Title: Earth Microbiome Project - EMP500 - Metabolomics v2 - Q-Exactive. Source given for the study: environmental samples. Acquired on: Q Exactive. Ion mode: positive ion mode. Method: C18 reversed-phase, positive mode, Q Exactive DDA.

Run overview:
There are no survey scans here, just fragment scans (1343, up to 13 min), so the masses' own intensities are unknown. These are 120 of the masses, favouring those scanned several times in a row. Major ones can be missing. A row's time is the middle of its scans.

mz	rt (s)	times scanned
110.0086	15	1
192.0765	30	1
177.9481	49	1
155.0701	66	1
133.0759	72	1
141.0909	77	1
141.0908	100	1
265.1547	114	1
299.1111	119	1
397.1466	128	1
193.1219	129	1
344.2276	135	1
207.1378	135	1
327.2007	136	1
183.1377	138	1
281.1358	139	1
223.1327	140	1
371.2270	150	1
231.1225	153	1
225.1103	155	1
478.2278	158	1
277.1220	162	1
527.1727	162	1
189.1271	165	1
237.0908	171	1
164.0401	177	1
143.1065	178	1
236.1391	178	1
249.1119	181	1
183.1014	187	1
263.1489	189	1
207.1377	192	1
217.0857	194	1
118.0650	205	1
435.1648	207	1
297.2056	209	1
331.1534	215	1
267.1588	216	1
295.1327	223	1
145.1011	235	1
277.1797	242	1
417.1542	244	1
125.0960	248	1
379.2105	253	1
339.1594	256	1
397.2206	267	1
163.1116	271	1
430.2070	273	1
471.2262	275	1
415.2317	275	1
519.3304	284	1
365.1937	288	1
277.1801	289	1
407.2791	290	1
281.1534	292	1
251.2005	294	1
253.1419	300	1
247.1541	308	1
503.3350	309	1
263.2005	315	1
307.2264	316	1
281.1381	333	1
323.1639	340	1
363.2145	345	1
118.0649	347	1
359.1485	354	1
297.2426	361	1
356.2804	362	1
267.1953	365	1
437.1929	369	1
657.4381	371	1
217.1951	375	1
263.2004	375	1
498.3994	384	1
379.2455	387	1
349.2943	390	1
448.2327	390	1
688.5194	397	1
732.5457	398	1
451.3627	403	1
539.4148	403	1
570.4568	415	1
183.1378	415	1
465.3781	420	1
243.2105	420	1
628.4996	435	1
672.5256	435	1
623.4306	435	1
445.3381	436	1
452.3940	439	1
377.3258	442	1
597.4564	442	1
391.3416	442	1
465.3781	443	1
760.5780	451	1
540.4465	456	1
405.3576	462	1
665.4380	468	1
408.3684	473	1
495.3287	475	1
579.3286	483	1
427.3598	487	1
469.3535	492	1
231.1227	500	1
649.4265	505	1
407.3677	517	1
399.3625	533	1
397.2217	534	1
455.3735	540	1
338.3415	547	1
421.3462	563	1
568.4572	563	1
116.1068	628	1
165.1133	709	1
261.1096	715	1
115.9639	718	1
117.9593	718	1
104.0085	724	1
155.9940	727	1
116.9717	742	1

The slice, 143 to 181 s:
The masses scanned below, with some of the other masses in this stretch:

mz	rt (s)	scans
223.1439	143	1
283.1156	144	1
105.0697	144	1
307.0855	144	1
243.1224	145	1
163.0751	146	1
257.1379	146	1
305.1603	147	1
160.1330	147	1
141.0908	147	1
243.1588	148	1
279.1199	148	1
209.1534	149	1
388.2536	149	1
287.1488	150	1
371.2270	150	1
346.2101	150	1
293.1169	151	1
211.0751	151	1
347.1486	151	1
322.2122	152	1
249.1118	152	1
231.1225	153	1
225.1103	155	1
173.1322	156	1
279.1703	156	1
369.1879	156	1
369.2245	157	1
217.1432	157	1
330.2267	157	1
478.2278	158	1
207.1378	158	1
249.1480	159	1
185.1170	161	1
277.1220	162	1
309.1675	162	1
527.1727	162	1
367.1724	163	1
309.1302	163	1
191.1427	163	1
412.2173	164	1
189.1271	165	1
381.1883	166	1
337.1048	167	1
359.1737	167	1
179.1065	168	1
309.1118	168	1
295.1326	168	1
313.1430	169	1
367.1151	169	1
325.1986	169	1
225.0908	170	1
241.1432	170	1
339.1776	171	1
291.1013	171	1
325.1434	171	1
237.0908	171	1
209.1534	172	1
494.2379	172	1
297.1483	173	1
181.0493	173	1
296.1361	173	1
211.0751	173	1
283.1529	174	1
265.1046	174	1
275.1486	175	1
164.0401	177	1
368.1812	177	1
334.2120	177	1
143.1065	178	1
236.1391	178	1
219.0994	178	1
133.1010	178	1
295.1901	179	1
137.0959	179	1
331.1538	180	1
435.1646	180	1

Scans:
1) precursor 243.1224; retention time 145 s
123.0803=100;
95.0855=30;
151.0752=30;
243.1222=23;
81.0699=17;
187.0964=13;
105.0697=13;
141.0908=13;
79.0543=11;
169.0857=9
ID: The ion is C12H19O5+. (p = 0.99).
Peak assignments:
- 79.0543 C6H7+
- 81.0699 C6H9+
- 95.0855 C7H11+
- 105.0697 C8H9+
- 123.0803 C8H11O+
- 141.0908 C8H13O2+
- 151.0752 C9H11O2+
- 169.0857 C9H13O3+
- 187.0964 C9H15O4+
- 243.1222 C12H19O5+ (precursor)

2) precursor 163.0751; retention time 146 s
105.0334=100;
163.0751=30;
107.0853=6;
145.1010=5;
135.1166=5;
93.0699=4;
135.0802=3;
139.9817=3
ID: The ion is C10H11O2+. (p = 1.00).
Peak assignments:
- 105.0334 C7H5O+
- 107.0853 C8H11+
- 163.0751 C10H11O2+ (precursor)
Structure candidates for C10H10O2 [M+H]+, most likely first:
- Allyl benzoate, C=CCOC(=O)c1ccccc1 38%
- Benzoylacetone, CC(=O)CC(=O)c1ccccc1 10%
- cyclopropyl benzoate, O=C(OC1CC1)c1ccccc1 6%
- none of these 46%

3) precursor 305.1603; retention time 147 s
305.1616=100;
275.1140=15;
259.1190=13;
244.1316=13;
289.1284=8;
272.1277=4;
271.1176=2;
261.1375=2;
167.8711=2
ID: Likely formula C15H20N4O3 ([M+H]+, ion C15H21N4O3+). (p = 0.95).
Peak assignments:
- 244.1316 C13H16N4O+•
- 259.1190 C13H15N4O2+
- 275.1140 C13H15N4O3+
- 289.1284 C14H17N4O3+
- 305.1616 C15H21N4O3+ (precursor)
Structure candidates for C15H20N4O3 [M+H]+, most likely first:
- COc1cc(Cc2c(C)nc(N)nc2N)cc(OC)c1OC 20%
- COc1cc(Nc2cc(N(C)C)ncn2)cc(OC)c1OC 6%
- CNc1ncc(Cc2cc(OC)c(OC)c(OC)c2)c(N)n1 6%
- none of these 68%

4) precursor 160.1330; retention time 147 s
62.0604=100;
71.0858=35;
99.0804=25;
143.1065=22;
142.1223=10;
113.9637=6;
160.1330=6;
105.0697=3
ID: The ion is C8H18NO2+. (p = 1.00).
Peak assignments:
- 62.0604 C2H8NO+
- 71.0858 C5H11+
- 99.0804 C6H11O+
- 142.1223 C8H16NO+
- 143.1065 C8H15O2+
- 160.1330 C8H18NO2+ (precursor)

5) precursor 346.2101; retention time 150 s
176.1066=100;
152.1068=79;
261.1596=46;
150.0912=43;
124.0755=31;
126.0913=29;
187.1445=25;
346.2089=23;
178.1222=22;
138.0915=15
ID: Small ions: 152.1068 C9H14NO+, 150.0912 C9H12NO+, 138.0915 C8H12NO+, 126.0913 C7H12NO+, 124.0755 C7H10NO+.

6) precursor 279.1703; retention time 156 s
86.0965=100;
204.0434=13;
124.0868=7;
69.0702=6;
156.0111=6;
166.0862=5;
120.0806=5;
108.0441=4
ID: Likely formula C15H22N2O3 ([M+H]+, ion C15H23N2O3+). (p = 0.99). Likely class: Carboxylic acids and derivatives.
Peak assignments:
- 69.0702 C5H9+
- 86.0965 C5H12N+
- 120.0806 C8H10N+
- 166.0862 C9H12NO2+
Structure candidates for C15H22N2O3 [M+H]+, most likely first:
- H-Ile-Phe, CCC(C)C(N)C(=O)NC(Cc1ccccc1)C(=O)O 16%
- H-Leu-Phe-OH, CC(C)CC(N)C(=O)NC(Cc1ccccc1)C(=O)O 12%
- none of these 72%

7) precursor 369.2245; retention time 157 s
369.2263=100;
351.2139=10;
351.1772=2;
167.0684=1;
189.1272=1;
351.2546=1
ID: The ion is C18H34NaO6+. (p = 0.98).
Peak assignments:
- 167.0684 C7H12NaO3+
- 189.1272 C13H17O+
- 351.2139 C18H32NaO5+
- 369.2263 C18H34NaO6+ (precursor)

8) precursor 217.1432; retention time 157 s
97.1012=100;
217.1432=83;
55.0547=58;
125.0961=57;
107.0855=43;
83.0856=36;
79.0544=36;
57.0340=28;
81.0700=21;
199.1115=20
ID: A weak lead: MG 8:0;O, C11H22O5, [M+H-H2O]+. (p = 0.92).
Peak assignments:
- 55.0547 C4H7+
- 57.0340 C3H5O+
- 79.0544 C6H7+
- 81.0700 C6H9+
- 83.0856 C6H11+
- 97.1012 C7H13+
- 107.0855 C8H11+
- 125.0961 C8H13O+
- 217.1432 C11H21O4+ (precursor)

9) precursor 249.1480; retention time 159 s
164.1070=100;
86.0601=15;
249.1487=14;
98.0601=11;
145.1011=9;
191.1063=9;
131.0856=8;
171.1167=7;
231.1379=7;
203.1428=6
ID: The ion is C15H21O3+. Much of the strong signal is not assigned to this ion.

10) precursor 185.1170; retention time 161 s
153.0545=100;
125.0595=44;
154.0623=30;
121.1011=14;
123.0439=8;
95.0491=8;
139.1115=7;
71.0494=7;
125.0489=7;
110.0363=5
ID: The ion is C10H17O3+.

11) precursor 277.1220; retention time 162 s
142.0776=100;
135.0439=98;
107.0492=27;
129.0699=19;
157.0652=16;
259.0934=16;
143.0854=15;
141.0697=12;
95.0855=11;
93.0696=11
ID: The ion is C19H17O2+. (p = 0.99).
Peak assignments:
- 93.0696 C7H9+
- 95.0855 C7H11+
- 107.0492 C7H7O+
- 129.0699 C10H9+
- 135.0439 C8H7O2+
- 141.0697 C11H9+
- 142.0776 C11H10+•
- 143.0854 C11H11+
- 157.0652 C11H9O+

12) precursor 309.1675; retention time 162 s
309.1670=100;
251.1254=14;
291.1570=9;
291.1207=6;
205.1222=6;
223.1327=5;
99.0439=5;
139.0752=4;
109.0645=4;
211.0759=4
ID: Likely formula C15H26O5 ([M+Na]+, ion C15H26NaO5+). (p = 0.77).
Peak assignments:
- 99.0439 C5H7O2+
- 109.0645 C7H9O+
- 139.0752 C8H11O2+
- 205.1222 C13H17O2+
- 223.1327 C13H19O3+
- 251.1254 C12H20NaO4+
- 291.1570 C15H24NaO4+
- 309.1670 C15H26NaO5+ (precursor)

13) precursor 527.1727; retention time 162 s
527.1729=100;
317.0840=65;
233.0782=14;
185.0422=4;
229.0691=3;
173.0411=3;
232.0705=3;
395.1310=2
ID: Likely formula C22H32O13 ([M+Na]+, ion C22H32NaO13+). (p = 0.97).
Peak assignments:
- 173.0411 C5H10NaO5+
- 185.0422 C6H10NaO5+
- 229.0691 C8H14NaO6+
- 233.0782 C11H14NaO4+
- 317.0840 C11H18NaO9+
- 527.1729 C22H32NaO13+ (precursor)
Structure candidates for C22H32O13 [M+Na]+, most likely first:
- CCC(=O)c1cc(OC)c(OC2OC(COC3OCC(O)(CO)C3O)C(O)C(O)C2O)c(OC)c1 (in silico) 15%
- COc1cc(C=CCO)cc(OC)c1OC1OC(COC2OCC(O)(CO)C2O)C(O)C(O)C1O 4%
- CCC(=O)c1cc(OC)c(OC2OC(COC3(O)COCC3(O)CO)C(O)C(O)C2O)c(OC)c1 (in silico) 3%
- none of these 78%

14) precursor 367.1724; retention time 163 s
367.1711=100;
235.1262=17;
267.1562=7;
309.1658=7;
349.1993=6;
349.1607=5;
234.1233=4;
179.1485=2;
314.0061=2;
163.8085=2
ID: The ion is C17H28NaO7+. This ion alone may not settle the call.

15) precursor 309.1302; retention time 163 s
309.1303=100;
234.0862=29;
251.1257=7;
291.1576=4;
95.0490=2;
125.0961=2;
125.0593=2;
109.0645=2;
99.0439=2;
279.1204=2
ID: Likely formula C14H22O6 ([M+Na]+, ion C14H22NaO6+). (p = 0.96).
Peak assignments:
- 95.0490 C6H7O+
- 99.0439 C5H7O2+
- 109.0645 C7H9O+
- 125.0593 C7H9O2+
- 125.0961 C8H13O+
- 234.0862 C11H15NaO4+•
- 251.1257 C12H20NaO4+
- 279.1204 C13H20NaO5+
- 309.1303 C14H22NaO6+ (precursor)
Structure candidates for C14H22O6 [M+Na]+, most likely first:
- COc1cc(CCCO)cc(OC)c1OC(CO)CO 52%
- none of these 48%

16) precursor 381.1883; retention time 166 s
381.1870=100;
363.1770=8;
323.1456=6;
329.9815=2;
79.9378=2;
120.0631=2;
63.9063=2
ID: The ion is C18H30NaO7+. (p = 0.90).
Peak assignments:
- 323.1456 C15H24NaO6+
- 363.1770 C18H28NaO6+
- 381.1870 C18H30NaO7+ (precursor)

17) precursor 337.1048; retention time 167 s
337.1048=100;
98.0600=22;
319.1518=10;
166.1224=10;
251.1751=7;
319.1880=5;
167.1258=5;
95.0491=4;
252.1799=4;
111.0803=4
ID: Best ion formula, uncertain: C18H18NaO5+. This ion alone may not settle the call.

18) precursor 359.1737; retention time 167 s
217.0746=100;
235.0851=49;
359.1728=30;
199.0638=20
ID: Reads as metal adduct ion. (p = 0.77)

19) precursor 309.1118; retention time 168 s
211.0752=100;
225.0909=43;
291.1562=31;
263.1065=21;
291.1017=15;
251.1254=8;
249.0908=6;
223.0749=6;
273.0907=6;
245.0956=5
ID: Likely formula C19H16O4 ([M+H]+, ion C19H17O4+). (p = 0.84).
Peak assignments:
- 211.0752 C14H11O2+
- 223.0749 C15H11O2+
- 225.0909 C15H13O2+
- 245.0956 C18H13O+
- 249.0908 C17H13O2+
- 263.1065 C18H15O2+
- 273.0907 C19H13O2+
- 291.1017 C19H15O3+
Structure candidates for C19H16O4 [M+H]+, most likely first:
- O=C1C=Cc2ccc(O)c(c2)-c2cc(ccc2O)CCC(=O)C1 (in silico) 13%
- O=C1C=CC(=O)Cc2ccc(O)c(c2)-c2cc(ccc2O)CC1 (in silico) 4%
- none of these 83%

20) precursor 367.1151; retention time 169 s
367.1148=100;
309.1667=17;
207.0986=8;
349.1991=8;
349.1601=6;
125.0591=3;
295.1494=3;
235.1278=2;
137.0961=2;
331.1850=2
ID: Best ion formula, uncertain: C19H20NaO6+. This ion alone may not settle the call.

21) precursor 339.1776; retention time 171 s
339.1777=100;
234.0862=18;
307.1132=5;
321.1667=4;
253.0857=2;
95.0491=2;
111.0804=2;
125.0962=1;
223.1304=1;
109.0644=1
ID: Likely formula C16H28O6 ([M+Na]+, ion C16H28NaO6+). (p = 0.86).
Peak assignments:
- 95.0491 C6H7O+
- 109.0644 C7H9O+
- 111.0804 C7H11O+
- 125.0962 C8H13O+
- 223.1304 C11H20NaO3+
- 321.1667 C16H26NaO5+
- 339.1777 C16H28NaO6+ (precursor)
Structure candidates for C16H28O6 [M+Na]+, most likely first:
- CCCC(O)CC1CC(O)C=CC(O)C(O)C(C)(C)C(=O)O1 13%
- none of these 87%

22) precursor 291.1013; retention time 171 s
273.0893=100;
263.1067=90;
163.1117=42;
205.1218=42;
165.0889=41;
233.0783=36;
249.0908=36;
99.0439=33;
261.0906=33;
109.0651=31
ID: Best ion formula, uncertain: C19H15O3+.

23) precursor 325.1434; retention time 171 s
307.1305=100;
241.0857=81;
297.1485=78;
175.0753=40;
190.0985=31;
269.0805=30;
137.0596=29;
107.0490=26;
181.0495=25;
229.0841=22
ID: Likely formula C20H20O4 ([M+H]+, ion C20H21O4+). (p = 0.86).
Peak assignments:
- 107.0490 C7H7O+
- 137.0596 C8H9O2+
- 175.0753 C11H11O2+
- 181.0495 C9H9O4+
- 190.0985 C12H14O2+•
- 241.0857 C15H13O3+
- 269.0805 C16H13O4+
- 297.1485 C19H21O3+

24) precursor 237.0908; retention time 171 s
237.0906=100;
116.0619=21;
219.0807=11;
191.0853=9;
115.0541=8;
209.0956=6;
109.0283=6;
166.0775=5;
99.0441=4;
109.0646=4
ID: The ion is C16H13O2+. (p = 0.99).
Peak assignments:
- 99.0441 C5H7O2+
- 109.0283 C6H5O2+
- 115.0541 C9H7+
- 116.0619 C9H8+•
- 166.0775 C13H10+•
- 191.0853 C15H11+
- 209.0956 C15H13O+
- 219.0807 C16H11O+
- 237.0906 C16H13O2+ (precursor)

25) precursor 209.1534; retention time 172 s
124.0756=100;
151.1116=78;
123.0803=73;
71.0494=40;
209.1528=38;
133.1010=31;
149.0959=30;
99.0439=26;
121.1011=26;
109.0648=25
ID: Likely formula C13H20O2 ([M+H]+, ion C13H21O2+). (p = 0.84).
Peak assignments:
- 71.0494 C4H7O+
- 99.0439 C5H7O2+
- 109.0648 C7H9O+
- 123.0803 C8H11O+
- 133.1010 C10H13+
- 149.0959 C10H13O+
- 151.1116 C10H15O+
- 209.1528 C13H21O2+ (precursor)
Structure candidates for C13H20O2 [M+H]+, most likely first:
- CC(=O)C=CC12OC1(C)CCCC2(C)C 34%
- none of these 66%

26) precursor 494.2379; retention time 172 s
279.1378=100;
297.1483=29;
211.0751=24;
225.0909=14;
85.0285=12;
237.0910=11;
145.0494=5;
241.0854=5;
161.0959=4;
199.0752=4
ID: Likely formula C25H32O9 ([M+NH4]+, ion C25H36NO9+). Much of the strong signal is not assigned to this ion.

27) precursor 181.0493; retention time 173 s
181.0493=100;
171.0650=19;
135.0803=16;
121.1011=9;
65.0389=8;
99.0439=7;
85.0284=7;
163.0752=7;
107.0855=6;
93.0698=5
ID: Tentatively Syringic acid, COc1cc(C(=O)O)cc(OC)c1O (C9H10O5, [M+H-H2O]+). (p = 0.56).
Peak assignments:
- 65.0389 C5H5+
- 85.0284 C4H5O2+
- 93.0698 C7H9+
- 99.0439 C5H7O2+
- 181.0493 C9H9O4+ (precursor)
Structure candidates for C9H10O5 [M+H-H2O]+, most likely first:
- Syringic acid, COc1cc(C(=O)O)cc(OC)c1O 56%
- 3-Hydroxy-4,5-dimethoxybenzoic acid, COc1cc(C(=O)O)cc(O)c1OC 5%
- none of these 39%

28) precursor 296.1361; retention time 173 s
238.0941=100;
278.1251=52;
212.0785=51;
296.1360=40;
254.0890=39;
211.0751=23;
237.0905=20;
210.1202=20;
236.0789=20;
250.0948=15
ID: Best ion formula, uncertain: C19H19O3+. The selected precursor is its M+1 isotope peak.

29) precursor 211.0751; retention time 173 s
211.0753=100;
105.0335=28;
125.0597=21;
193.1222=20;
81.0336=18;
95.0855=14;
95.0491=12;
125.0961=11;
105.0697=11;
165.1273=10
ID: Likely formula C14H10O2 ([M+H]+, ion C14H11O2+).

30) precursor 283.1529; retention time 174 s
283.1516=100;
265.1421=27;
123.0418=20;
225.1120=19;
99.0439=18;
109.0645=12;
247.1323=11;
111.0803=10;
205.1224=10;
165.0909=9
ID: Losses from the precursor: H2O to 265.1421, 2 H2O to 247.1323. Small ions: 165.0909 C10H13O2+, 111.0803 C7H11O+, 109.0645 C7H9O+, 99.0439 C5H7O2+.

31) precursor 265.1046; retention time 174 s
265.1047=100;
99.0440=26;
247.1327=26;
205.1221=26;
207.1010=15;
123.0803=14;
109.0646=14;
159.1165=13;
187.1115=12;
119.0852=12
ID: Likely formula C12H18O5 ([M+Na]+, ion C12H18NaO5+). (p = 0.80).
Peak assignments:
- 99.0440 C5H7O2+
- 109.0646 C7H9O+
- 119.0852 C9H11+
- 123.0803 C8H11O+
- 207.1010 C12H15O3+
- 265.1047 C12H18NaO5+ (precursor)

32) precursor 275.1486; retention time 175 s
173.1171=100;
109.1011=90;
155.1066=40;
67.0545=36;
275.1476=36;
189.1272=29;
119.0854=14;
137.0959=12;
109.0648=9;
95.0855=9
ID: Best ion formula, uncertain: C13H23O6+. (p = 0.88).
Peak assignments:
- 67.0545 C5H7+
- 95.0855 C7H11+
- 109.0648 C7H9O+
- 109.1011 C8H13+
- 119.0854 C9H11+
- 137.0959 C9H13O+
- 155.1066 C9H15O2+
- 173.1171 C9H17O3+
- 275.1476 C13H23O6+ (precursor)

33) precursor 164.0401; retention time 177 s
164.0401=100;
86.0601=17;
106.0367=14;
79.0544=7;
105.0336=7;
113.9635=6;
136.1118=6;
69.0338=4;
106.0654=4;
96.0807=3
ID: No confident match or formula.

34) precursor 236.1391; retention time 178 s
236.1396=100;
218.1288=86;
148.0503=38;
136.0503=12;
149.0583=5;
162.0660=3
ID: The ion is C12H18N3O2+. (p = 1.00).
Peak assignments:
- 136.0503 C6H6N3O+
- 148.0503 C7H6N3O+
- 218.1288 C12H16N3O+
- 236.1396 C12H18N3O2+ (precursor)

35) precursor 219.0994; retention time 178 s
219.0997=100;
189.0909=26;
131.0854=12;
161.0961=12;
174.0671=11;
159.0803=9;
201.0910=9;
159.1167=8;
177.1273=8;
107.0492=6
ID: Best ion formula, uncertain: C11H16NaO3+. This scan alone may not settle the call.

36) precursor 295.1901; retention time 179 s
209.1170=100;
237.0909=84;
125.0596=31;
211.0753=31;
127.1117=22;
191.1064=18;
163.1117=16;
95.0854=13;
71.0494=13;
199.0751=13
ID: Likely formula C17H26O4 ([M+H]+, ion C17H27O4+). (p = 0.75).
Peak assignments:
- 71.0494 C4H7O+
- 95.0854 C7H11+
- 125.0596 C7H9O2+
- 127.1117 C8H15O+
- 163.1117 C11H15O+
- 191.1064 C12H15O2+
- 209.1170 C12H17O3+

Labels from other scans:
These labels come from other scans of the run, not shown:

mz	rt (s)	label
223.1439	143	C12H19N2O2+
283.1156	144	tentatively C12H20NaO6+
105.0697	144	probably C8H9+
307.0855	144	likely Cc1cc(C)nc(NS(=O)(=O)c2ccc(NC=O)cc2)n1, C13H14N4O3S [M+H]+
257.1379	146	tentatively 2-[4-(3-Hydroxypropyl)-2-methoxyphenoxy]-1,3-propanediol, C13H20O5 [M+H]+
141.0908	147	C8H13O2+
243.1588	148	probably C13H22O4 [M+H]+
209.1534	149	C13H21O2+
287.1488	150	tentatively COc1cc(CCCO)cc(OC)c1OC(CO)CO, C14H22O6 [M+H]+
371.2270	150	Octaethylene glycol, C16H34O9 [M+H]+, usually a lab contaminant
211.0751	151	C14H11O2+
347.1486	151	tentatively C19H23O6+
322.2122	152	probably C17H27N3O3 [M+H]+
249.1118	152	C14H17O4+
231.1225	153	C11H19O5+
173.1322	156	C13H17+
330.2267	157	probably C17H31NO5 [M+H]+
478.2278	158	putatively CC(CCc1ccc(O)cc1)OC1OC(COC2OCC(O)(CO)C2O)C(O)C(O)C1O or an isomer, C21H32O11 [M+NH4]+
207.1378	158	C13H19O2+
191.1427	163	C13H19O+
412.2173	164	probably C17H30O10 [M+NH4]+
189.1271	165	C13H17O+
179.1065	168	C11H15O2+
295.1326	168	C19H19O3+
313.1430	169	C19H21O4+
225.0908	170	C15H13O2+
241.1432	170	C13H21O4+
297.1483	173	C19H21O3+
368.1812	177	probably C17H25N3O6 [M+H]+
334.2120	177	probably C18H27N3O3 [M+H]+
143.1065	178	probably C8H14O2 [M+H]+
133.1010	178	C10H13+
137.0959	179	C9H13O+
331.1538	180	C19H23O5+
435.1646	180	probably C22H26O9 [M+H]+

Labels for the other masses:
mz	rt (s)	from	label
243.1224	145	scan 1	C12H19O5+
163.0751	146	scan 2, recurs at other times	C10H11O2+ (perhaps background, or a peak's tail)
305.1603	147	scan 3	probably C15H20N4O3 [M+H]+
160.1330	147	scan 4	C8H18NO2+
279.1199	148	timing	probably [M+Na]+ of the molecule that gives 257.1379 (C13H20O5)
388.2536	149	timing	probably [M+NH4]+ of the molecule that gives 371.2270 (Octaethylene glycol), usually a lab contaminant
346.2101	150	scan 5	not assigned
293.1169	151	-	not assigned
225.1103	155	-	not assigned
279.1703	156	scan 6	probably C15H22N2O3 [M+H]+
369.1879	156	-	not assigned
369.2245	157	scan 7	C18H34NaO6+
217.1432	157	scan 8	tentatively MG 8:0;O, C11H22O5 [M+H-H2O]+
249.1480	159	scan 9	probably C15H21O3+ (the spectrum may be mixed)
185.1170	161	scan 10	probably C10H17O3+
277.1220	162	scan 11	C19H17O2+
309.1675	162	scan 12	probably C15H26O5 [M+Na]+
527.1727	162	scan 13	probably C22H32O13 [M+Na]+
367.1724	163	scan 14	probably C17H28NaO7+
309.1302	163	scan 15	probably C14H22O6 [M+Na]+
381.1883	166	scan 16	C18H30NaO7+
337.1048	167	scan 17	tentatively C18H18NaO5+
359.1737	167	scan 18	probably a metal adduct ion
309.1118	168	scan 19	probably C19H16O4 [M+H]+
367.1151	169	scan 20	tentatively C19H20NaO6+
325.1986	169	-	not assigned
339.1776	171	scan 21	probably C16H28O6 [M+Na]+
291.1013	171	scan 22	tentatively C19H15O3+
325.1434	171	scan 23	probably C20H20O4 [M+H]+
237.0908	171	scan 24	C16H13O2+
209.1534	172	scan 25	probably C13H20O2 [M+H]+
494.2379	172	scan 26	probably C25H32O9 [M+NH4]+ (the spectrum may be mixed)
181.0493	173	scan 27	tentatively Syringic acid, C9H10O5 [M+H-H2O]+
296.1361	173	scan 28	perhaps an isotope peak of C19H19O3+
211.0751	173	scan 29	probably C14H10O2 [M+H]+
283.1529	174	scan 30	not assigned
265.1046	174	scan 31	probably C12H18O5 [M+Na]+
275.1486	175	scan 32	tentatively C13H23O6+
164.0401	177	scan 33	not assigned
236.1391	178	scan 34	C12H18N3O2+
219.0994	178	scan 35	tentatively C11H16NaO3+
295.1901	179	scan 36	probably C17H26O4 [M+H]+

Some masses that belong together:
- At 146 s, 2 masses probably come from one molecule, tentatively 2-[4-(3-Hydroxypropyl)-2-methoxyphenoxy]-1,3-propanediol (C13H20O5): 257.1379 [M+H]+ and 279.1199 [M+Na]+.
- At 150 s, 2 masses probably come from one molecule, Octaethylene glycol (C16H34O9), usually a lab contaminant: 371.2270 [M+H]+ and 388.2536 [M+NH4]+.